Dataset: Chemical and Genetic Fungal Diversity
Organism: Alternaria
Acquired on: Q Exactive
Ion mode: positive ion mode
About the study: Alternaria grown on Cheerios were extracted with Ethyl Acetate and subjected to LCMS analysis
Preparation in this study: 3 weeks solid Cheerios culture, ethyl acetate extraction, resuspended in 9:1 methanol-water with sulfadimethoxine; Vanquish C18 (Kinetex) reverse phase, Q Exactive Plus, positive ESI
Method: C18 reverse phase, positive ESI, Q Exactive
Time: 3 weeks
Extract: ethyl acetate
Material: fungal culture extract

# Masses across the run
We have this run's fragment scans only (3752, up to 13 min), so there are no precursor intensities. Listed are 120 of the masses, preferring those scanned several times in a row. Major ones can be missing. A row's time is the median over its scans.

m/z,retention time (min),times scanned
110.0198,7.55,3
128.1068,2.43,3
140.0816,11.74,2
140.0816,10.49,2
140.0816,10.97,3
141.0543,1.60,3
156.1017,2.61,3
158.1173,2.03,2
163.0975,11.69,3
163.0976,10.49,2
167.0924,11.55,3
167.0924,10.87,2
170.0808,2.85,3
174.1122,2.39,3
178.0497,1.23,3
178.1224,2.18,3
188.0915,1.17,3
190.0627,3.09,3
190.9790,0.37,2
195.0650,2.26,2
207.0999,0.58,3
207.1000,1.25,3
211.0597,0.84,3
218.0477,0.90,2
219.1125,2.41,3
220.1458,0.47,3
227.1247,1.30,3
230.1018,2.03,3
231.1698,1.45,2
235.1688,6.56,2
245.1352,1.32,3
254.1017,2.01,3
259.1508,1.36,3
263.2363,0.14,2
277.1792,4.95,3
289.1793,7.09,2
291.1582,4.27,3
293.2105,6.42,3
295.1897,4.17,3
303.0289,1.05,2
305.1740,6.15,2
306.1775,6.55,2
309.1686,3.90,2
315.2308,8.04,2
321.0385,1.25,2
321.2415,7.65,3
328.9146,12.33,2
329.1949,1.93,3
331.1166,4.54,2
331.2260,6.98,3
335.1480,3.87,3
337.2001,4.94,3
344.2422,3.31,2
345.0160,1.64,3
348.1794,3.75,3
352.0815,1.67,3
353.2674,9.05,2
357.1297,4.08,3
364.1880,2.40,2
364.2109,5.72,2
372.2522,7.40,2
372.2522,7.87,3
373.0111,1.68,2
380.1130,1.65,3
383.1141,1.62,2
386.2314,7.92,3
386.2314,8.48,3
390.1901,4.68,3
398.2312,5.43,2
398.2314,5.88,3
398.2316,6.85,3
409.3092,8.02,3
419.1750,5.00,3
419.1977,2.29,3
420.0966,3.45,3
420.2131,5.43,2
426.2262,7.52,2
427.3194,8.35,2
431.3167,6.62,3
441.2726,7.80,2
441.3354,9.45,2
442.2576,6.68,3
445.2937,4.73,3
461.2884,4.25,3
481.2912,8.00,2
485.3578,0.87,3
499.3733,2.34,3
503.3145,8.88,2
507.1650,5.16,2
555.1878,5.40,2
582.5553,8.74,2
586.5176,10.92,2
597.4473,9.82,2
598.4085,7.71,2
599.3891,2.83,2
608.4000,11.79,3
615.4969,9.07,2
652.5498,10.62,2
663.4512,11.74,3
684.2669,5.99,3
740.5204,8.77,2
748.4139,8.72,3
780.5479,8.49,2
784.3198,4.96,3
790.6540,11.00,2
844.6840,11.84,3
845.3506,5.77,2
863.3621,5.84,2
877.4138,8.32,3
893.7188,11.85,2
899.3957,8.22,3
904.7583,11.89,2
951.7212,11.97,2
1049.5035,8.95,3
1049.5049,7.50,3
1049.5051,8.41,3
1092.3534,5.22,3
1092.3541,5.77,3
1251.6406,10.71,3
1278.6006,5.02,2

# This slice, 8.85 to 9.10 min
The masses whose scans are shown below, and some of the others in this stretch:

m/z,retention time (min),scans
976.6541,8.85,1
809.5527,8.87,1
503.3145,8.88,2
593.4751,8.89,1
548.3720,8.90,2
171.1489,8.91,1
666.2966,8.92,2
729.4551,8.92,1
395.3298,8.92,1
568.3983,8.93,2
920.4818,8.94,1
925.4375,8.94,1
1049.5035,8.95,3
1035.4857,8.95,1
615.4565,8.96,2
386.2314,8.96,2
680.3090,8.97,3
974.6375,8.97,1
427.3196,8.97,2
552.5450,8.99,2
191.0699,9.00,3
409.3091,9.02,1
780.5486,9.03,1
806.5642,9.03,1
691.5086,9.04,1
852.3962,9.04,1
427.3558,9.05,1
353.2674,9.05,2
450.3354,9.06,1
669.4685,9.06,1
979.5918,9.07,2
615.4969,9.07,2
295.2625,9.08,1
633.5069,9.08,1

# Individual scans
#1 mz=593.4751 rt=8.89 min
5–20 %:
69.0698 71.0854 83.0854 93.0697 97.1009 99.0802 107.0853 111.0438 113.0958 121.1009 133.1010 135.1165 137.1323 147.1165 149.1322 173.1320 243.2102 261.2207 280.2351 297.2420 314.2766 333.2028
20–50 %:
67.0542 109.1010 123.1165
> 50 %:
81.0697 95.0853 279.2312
Ion formula C36H65O6+; adduct and structure open. Confidence 0.99.
Peak formulas, by exact mass:
m/z 67.0542 C5H7+
m/z 69.0698 C5H9+
m/z 71.0854 C5H11+
m/z 81.0697 C6H9+
m/z 83.0854 C6H11+
m/z 93.0697 C7H9+
m/z 95.0853 C7H11+
m/z 97.1009 C7H13+
m/z 99.0802 C6H11O+
m/z 107.0853 C8H11+
m/z 109.1010 C8H13+
m/z 111.0438 C6H7O2+
m/z 113.0958 C7H13O+
m/z 121.1009 C9H13+
m/z 123.1165 C9H15+
m/z 133.1010 C10H13+
m/z 135.1165 C10H15+
m/z 137.1323 C10H17+
m/z 147.1165 C11H15+
m/z 149.1322 C11H17+
m/z 173.1320 C13H17+
m/z 243.2102 C18H27+
m/z 261.2207 C18H29O+
m/z 279.2312 C18H31O2+
m/z 297.2420 C18H33O3+

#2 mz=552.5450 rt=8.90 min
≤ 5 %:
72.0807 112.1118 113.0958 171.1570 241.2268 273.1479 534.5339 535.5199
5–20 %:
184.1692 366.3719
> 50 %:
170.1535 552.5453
C34H70N3O2+; most likely C34H69N3O2 as [M+H]+. No structure assigned. Confidence 0.81.
Peak formulas, by exact mass:
m/z 113.0958 C7H13O+
m/z 170.1535 C10H20NO+
m/z 184.1692 C11H22NO+
m/z 366.3719 C24H48NO+
m/z 552.5453 precursor
Chance of each structure for C34H69N3O2 [M+H]+:
0.12 CCCCCCCCCCCCCCCCCCCC(=O)NCCCCNCCCNC(=O)CCCCCC (in silico)
0.88 something else

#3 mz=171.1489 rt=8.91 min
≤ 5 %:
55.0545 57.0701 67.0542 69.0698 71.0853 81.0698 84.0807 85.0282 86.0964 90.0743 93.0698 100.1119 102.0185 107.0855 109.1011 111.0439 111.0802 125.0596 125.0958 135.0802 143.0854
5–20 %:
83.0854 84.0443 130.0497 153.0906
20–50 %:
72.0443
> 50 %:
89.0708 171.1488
C9H19N2O+; most likely C9H18N2O as [M+H]+. No structure assigned. Confidence 0.94.
Peak formulas, by exact mass:
m/z 55.0545 C4H7+
m/z 72.0443 C3H6NO+
m/z 81.0698 C6H9+
m/z 83.0854 C6H11+
m/z 84.0443 C4H6NO+
m/z 89.0708 C3H9N2O+
m/z 100.1119 C6H14N+
m/z 109.1011 C8H13+
m/z 171.1488 precursor
Chance of each structure for C9H18N2O [M+H]+:
0.14 3-Cyclohexyl-1,1-dimethylurea, CN(C)C(=O)NC1CCCCC1
0.86 something else

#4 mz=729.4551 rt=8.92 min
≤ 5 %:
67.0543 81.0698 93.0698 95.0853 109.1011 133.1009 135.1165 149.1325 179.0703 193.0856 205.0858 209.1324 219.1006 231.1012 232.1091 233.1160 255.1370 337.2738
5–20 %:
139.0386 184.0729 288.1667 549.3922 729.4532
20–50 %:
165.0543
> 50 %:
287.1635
Candidate ion formulas, none certain: C42H65O10+, score 0.82. The first would be C42H64O10 as [M+H]+. Assuming C42H65O10+: assigned ions: 549.3922 C36H53O4+, 287.1635 C18H23O3+, 231.1012 C14H15O3+, 165.0543 C9H9O3+, 139.0386 C7H7O3+.

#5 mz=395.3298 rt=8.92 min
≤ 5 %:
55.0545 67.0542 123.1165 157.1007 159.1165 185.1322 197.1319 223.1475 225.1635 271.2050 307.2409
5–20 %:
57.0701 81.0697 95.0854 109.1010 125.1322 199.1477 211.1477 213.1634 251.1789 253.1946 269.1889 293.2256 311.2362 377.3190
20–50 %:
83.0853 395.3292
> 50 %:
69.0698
Ion formula C28H43O+; adduct and structure open. Confidence 1.00.
Peak formulas, by exact mass:
m/z 55.0545 C4H7+
m/z 57.0701 C4H9+
m/z 69.0698 C5H9+
m/z 81.0697 C6H9+
m/z 83.0853 C6H11+
m/z 95.0854 C7H11+
m/z 109.1010 C8H13+
m/z 125.1322 C9H17+
m/z 199.1477 C15H19+
m/z 211.1477 C16H19+
m/z 213.1634 C16H21+
m/z 251.1789 C19H23+
m/z 253.1946 C19H25+
m/z 269.1889 C19H25O+
m/z 271.2050 C19H27O+
m/z 293.2256 C22H29+
m/z 307.2409 C23H31+
m/z 311.2362 C22H31O+
m/z 377.3190 C28H41+
m/z 395.3292 precursor

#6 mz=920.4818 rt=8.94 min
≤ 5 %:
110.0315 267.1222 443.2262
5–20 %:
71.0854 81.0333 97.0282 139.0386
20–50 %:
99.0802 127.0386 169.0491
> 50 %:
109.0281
C44H74NO19+; most likely C44H70O19 as [M+NH4]+. No structure assigned. Confidence 0.93.
Peak formulas, by exact mass:
m/z 71.0854 C5H11+
m/z 81.0333 C5H5O+
m/z 97.0282 C5H5O2+
m/z 99.0802 C6H11O+
m/z 109.0281 C6H5O2+
m/z 127.0386 C6H7O3+
m/z 139.0386 C7H7O3+
m/z 169.0491 C8H9O4+

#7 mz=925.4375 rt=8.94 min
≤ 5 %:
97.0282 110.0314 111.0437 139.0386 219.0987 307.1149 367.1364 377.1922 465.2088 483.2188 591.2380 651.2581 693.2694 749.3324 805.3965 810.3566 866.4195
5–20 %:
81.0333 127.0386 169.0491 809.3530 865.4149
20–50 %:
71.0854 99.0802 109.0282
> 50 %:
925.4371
Elutes with scan 6, and together they fit one molecule, C44H70O19, as [M+NH4]+ there and [M+Na]+ here. That would make the ion C44H70NaO19+.
Peak formulas, by exact mass:
m/z 71.0854 C5H11+
m/z 81.0333 C5H5O+
m/z 97.0282 C5H5O2+
m/z 99.0802 C6H11O+
m/z 109.0282 C6H5O2+
m/z 111.0437 C6H7O2+
m/z 127.0386 C6H7O3+
m/z 139.0386 C7H7O3+
m/z 169.0491 C8H9O4+
m/z 307.1149 C14H20NaO6+
m/z 367.1364 C16H24NaO8+
m/z 465.2088 C22H34NaO9+
m/z 483.2188 C22H36NaO10+
m/z 749.3324 C36H54NaO15+
m/z 809.3530 C38H58NaO17+
m/z 865.4149 C42H66NaO17+
m/z 925.4371 precursor

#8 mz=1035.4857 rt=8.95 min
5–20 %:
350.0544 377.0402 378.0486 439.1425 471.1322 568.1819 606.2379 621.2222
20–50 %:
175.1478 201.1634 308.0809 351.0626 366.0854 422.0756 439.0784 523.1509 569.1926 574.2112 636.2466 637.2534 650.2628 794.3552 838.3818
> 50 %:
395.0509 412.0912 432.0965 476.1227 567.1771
Not annotated.

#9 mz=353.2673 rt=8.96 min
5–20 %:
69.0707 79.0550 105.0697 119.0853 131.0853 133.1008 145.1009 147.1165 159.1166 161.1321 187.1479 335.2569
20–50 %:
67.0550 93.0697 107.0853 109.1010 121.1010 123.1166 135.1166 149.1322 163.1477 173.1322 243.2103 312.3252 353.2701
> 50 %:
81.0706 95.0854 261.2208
Ion formula C21H37O4+; adduct and structure open. Confidence 1.00. Likely class: Fatty Acyls.
Peak formulas, by exact mass:
m/z 67.0550 C5H7+
m/z 69.0707 C5H9+
m/z 79.0550 C6H7+
m/z 81.0706 C6H9+
m/z 93.0697 C7H9+
m/z 95.0854 C7H11+
m/z 105.0697 C8H9+
m/z 107.0853 C8H11+
m/z 109.1010 C8H13+
m/z 119.0853 C9H11+
m/z 121.1010 C9H13+
m/z 123.1166 C9H15+
m/z 131.0853 C10H11+
m/z 133.1008 C10H13+
m/z 135.1166 C10H15+
m/z 145.1009 C11H13+
m/z 147.1165 C11H15+
m/z 149.1322 C11H17+
m/z 159.1166 C12H15+
m/z 161.1321 C12H17+
m/z 163.1477 C12H19+
m/z 173.1322 C13H17+
m/z 187.1479 C14H19+
m/z 243.2103 C18H27+
m/z 261.2208 C18H29O+
m/z 335.2569 C21H35O3+
m/z 353.2701 precursor

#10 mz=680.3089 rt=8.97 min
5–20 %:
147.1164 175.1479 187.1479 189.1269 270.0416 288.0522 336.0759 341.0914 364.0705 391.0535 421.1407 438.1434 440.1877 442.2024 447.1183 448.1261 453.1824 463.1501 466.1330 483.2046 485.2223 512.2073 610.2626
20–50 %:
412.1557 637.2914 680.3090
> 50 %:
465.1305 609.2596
Small ions: 147.1164 C11H15+.

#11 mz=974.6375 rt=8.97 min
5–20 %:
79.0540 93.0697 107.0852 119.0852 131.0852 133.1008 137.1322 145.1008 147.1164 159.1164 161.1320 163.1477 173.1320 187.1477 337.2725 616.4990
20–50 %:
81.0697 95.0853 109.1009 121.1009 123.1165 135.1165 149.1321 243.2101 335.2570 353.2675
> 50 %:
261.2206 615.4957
Small ions: 173.1320 C13H17+, 163.1477 C12H19+, 161.1320 C12H17+, 159.1164 C12H15+, 149.1321 C11H17+, 147.1164 C11H15+, 145.1008 C11H13+, 137.1322 C10H17+, 135.1165 C10H15+, 133.1008 C10H13+, 131.0852 C10H11+, 123.1165 C9H15+, 121.1009 C9H13+, 119.0852 C9H11+, 109.1009 C8H13+, 107.0852 C8H11+, 95.0853 C7H11+, 93.0697 C7H9+, 81.0697 C6H9+, 79.0540 C6H7+.

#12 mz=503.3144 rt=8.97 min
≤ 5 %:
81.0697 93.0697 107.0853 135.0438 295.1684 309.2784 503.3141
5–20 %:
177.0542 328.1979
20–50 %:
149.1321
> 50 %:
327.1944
Candidate ion formulas, none certain: C33H43O4+, score 0.85. Assuming C33H43O4+: assigned product ions: 327.1944 C21H27O3+, 295.1684 C20H23O2+, 177.0542 C10H9O3+, 149.1321 C11H17+, 81.0697 C6H9+.

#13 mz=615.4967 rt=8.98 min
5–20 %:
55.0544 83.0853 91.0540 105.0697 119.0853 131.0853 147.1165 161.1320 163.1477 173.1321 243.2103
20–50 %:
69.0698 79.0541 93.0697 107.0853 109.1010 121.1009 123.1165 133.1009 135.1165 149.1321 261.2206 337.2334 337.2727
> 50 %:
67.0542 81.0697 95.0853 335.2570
Ion formula C39H67O5+; adduct and structure open. Confidence 0.98.
Peak formulas, by exact mass:
m/z 55.0544 C4H7+
m/z 67.0542 C5H7+
m/z 69.0698 C5H9+
m/z 79.0541 C6H7+
m/z 81.0697 C6H9+
m/z 83.0853 C6H11+
m/z 91.0540 C7H7+
m/z 93.0697 C7H9+
m/z 95.0853 C7H11+
m/z 105.0697 C8H9+
m/z 107.0853 C8H11+
m/z 109.1010 C8H13+
m/z 119.0853 C9H11+
m/z 121.1009 C9H13+
m/z 123.1165 C9H15+
m/z 131.0853 C10H11+
m/z 133.1009 C10H13+
m/z 135.1165 C10H15+
m/z 147.1165 C11H15+
m/z 149.1321 C11H17+
m/z 161.1320 C12H17+
m/z 163.1477 C12H19+
m/z 173.1321 C13H17+
m/z 243.2103 C18H27+
m/z 261.2206 C18H29O+
m/z 335.2570 C21H35O3+
m/z 337.2727 C21H37O3+

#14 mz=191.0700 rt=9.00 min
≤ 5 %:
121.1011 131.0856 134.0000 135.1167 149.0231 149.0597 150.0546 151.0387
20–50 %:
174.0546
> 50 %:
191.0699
Probably not a sample metabolite as such: calcium adduct ion, CaC5H15N2O3+. This scan alone may not settle the call. Confidence 0.73.

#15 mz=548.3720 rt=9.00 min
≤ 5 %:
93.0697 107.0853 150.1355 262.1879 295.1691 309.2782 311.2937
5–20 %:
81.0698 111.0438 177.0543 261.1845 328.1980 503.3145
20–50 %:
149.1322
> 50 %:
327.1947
Tentative composition C35H50NO4+. This scan alone may not settle the call. Confidence 0.79.
Peak formulas, by exact mass:
m/z 81.0698 C6H9+
m/z 111.0438 C6H7O2+
m/z 149.1322 C11H17+
m/z 177.0543 C10H9O3+
m/z 261.1845 C17H25O2+
m/z 309.2782 C20H37O2+
m/z 327.1947 C21H27O3+
m/z 503.3145 C33H43O4+

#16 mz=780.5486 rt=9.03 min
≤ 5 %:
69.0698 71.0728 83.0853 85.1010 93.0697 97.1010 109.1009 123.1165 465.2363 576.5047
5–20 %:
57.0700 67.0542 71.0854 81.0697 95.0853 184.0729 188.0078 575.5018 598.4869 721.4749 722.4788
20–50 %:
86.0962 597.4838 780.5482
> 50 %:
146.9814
C42H80NNaO8P+; most likely C42H80NO8P as [M+Na]+. No structure assigned. Confidence 0.89.
Peak formulas, by exact mass:
m/z 57.0700 C4H9+
m/z 67.0542 C5H7+
m/z 71.0854 C5H11+
m/z 81.0697 C6H9+
m/z 86.0962 C5H12N+
m/z 95.0853 C7H11+
m/z 109.1009 C8H13+
m/z 146.9814 C2H5NaO4P+
m/z 188.0078 C4H8NNaO4P+
m/z 575.5018 C37H67O4+
m/z 721.4749 C39H71NaO8P+
m/z 780.5482 precursor

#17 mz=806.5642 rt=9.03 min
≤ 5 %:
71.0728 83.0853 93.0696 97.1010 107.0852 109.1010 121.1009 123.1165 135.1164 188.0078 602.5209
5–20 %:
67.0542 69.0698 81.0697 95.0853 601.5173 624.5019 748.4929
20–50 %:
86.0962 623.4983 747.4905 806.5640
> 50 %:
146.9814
C44H82NNaO8P+; most likely C44H82NO8P as [M+Na]+. No structure assigned. Confidence 0.84. Likely class: Glycerophospholipids.
Peak formulas, by exact mass:
m/z 67.0542 C5H7+
m/z 69.0698 C5H9+
m/z 81.0697 C6H9+
m/z 83.0853 C6H11+
m/z 86.0962 C5H12N+
m/z 95.0853 C7H11+
m/z 109.1010 C8H13+
m/z 146.9814 C2H5NaO4P+
m/z 188.0078 C4H8NNaO4P+
m/z 747.4905 C41H73NaO8P+
m/z 806.5640 precursor

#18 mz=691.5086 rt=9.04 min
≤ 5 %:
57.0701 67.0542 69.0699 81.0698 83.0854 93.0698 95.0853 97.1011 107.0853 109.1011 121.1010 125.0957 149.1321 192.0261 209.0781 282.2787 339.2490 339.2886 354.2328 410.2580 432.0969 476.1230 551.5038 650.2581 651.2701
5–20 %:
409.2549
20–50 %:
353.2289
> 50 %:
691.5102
Small ions: 109.1011 C8H13+, 97.1011 C7H13+, 95.0853 C7H11+, 81.0698 C6H9+, 69.0699 C5H9+.

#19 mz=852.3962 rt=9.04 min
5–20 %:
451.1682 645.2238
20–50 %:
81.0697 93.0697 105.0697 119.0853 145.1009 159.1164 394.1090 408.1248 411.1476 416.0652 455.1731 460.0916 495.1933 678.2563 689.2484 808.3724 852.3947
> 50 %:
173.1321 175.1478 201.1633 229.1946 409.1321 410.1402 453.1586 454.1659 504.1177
Small ions: 173.1321 C13H17+, 159.1164 C12H15+, 145.1009 C11H13+, 119.0853 C9H11+, 105.0697 C8H9+, 93.0697 C7H9+, 81.0697 C6H9+.

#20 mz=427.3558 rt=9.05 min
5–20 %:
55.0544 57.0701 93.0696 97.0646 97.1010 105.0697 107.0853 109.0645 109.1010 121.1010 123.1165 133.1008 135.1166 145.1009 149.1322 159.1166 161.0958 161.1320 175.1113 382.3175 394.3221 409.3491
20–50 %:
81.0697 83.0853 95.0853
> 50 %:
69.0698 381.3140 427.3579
Ion formula C29H47O2+; adduct and structure open. Confidence 0.98. Likely class: Steroids and steroid derivatives.
Peak formulas, by exact mass:
m/z 55.0544 C4H7+
m/z 57.0701 C4H9+
m/z 69.0698 C5H9+
m/z 81.0697 C6H9+
m/z 83.0853 C6H11+
m/z 93.0696 C7H9+
m/z 95.0853 C7H11+
m/z 97.0646 C6H9O+
m/z 97.1010 C7H13+
m/z 105.0697 C8H9+
m/z 107.0853 C8H11+
m/z 109.0645 C7H9O+
m/z 109.1010 C8H13+
m/z 121.1010 C9H13+
m/z 123.1165 C9H15+
m/z 133.1008 C10H13+
m/z 135.1166 C10H15+
m/z 145.1009 C11H13+
m/z 149.1322 C11H17+
m/z 159.1166 C12H15+
m/z 161.0958 C11H13O+
m/z 161.1320 C12H17+
m/z 175.1113 C12H15O+
m/z 381.3140 C27H41O+
m/z 427.3579 precursor

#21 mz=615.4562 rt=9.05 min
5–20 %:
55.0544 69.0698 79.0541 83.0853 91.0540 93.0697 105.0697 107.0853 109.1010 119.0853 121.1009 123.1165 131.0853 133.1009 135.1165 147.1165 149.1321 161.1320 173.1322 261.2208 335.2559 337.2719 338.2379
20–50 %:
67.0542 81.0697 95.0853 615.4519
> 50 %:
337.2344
Tentative composition C36H64NaO6+. This scan alone may not settle the call. Confidence 0.70.
Peak formulas, by exact mass:
m/z 55.0544 C4H7+
m/z 67.0542 C5H7+
m/z 69.0698 C5H9+
m/z 79.0541 C6H7+
m/z 81.0697 C6H9+
m/z 83.0853 C6H11+
m/z 91.0540 C7H7+
m/z 93.0697 C7H9+
m/z 95.0853 C7H11+
m/z 105.0697 C8H9+
m/z 107.0853 C8H11+
m/z 109.1010 C8H13+
m/z 119.0853 C9H11+
m/z 121.1009 C9H13+
m/z 123.1165 C9H15+
m/z 131.0853 C10H11+
m/z 133.1009 C10H13+
m/z 135.1165 C10H15+
m/z 147.1165 C11H15+
m/z 149.1321 C11H17+
m/z 161.1320 C12H17+
m/z 173.1322 C13H17+
m/z 261.2208 C18H29O+
m/z 335.2559 C19H36NaO3+
m/z 337.2344 C18H34NaO4+
m/z 615.4519 precursor

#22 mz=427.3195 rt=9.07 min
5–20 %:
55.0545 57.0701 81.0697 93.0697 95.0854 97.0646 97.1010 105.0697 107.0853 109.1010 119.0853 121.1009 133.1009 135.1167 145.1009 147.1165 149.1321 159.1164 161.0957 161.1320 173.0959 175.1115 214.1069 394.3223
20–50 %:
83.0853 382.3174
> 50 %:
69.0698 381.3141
C28H43O3+; most likely C28H42O3 as [M+H]+. No structure assigned. Confidence 0.88.
Peak formulas, by exact mass:
m/z 55.0545 C4H7+
m/z 57.0701 C4H9+
m/z 69.0698 C5H9+
m/z 81.0697 C6H9+
m/z 83.0853 C6H11+
m/z 93.0697 C7H9+
m/z 95.0854 C7H11+
m/z 97.0646 C6H9O+
m/z 97.1010 C7H13+
m/z 105.0697 C8H9+
m/z 107.0853 C8H11+
m/z 109.1010 C8H13+
m/z 119.0853 C9H11+
m/z 121.1009 C9H13+
m/z 133.1009 C10H13+
m/z 135.1167 C10H15+
m/z 145.1009 C11H13+
m/z 147.1165 C11H15+
m/z 149.1321 C11H17+
m/z 159.1164 C12H15+
m/z 161.0957 C11H13O+
m/z 161.1320 C12H17+
m/z 173.0959 C12H13O+
m/z 175.1115 C12H15O+
m/z 381.3141 C27H41O+

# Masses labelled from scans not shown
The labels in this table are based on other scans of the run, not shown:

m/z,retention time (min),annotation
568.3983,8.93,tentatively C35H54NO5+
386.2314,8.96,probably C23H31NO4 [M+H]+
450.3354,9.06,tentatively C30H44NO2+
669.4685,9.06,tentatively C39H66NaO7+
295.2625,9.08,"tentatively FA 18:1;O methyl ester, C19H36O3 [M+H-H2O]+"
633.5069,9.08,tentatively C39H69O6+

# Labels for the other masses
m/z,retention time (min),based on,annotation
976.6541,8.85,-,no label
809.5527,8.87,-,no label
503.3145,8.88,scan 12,no label
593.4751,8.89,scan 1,C36H65O6+
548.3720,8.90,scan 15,tentatively C35H50NO4+
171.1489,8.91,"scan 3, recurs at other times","probably C9H18N2O [M+H]+ (perhaps background, or a peak's tail)"
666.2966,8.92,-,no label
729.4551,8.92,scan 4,no label
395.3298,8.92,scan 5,C28H43O+
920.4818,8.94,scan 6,probably C44H70O19 [M+NH4]+
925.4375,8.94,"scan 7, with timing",probably [M+Na]+ of the molecule that gives 920.4818 (C44H70O19)
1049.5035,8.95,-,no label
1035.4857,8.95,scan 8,no label
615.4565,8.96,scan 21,tentatively C36H64NaO6+
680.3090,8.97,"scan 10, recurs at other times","no label (perhaps background, or a peak's tail)"
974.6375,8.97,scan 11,no label
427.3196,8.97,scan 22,probably C28H42O3 [M+H]+
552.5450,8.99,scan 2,probably C34H69N3O2 [M+H]+
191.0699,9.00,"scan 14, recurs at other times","probably a calcium adduct ion (perhaps background, or a peak's tail)"
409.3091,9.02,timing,probably [M+H-H2O]+ of the molecule that gives 427.3196 (C28H42O3)
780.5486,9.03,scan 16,probably C42H80NO8P [M+Na]+
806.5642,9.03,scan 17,probably C44H82NO8P [M+Na]+
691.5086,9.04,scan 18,no label
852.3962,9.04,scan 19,no label
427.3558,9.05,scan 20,C29H47O2+
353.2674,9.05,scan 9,C21H37O4+
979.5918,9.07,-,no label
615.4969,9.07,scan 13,C39H67O5+

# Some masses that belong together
- At 8.94 min, 2 masses probably come from one molecule, C44H70O19: 920.4818 [M+NH4]+ and 925.4375 [M+Na]+.
- At 8.97 min, 2 masses probably come from one molecule, C28H42O3: 427.3196 [M+H]+ and 409.3091 [M+H-H2O]+.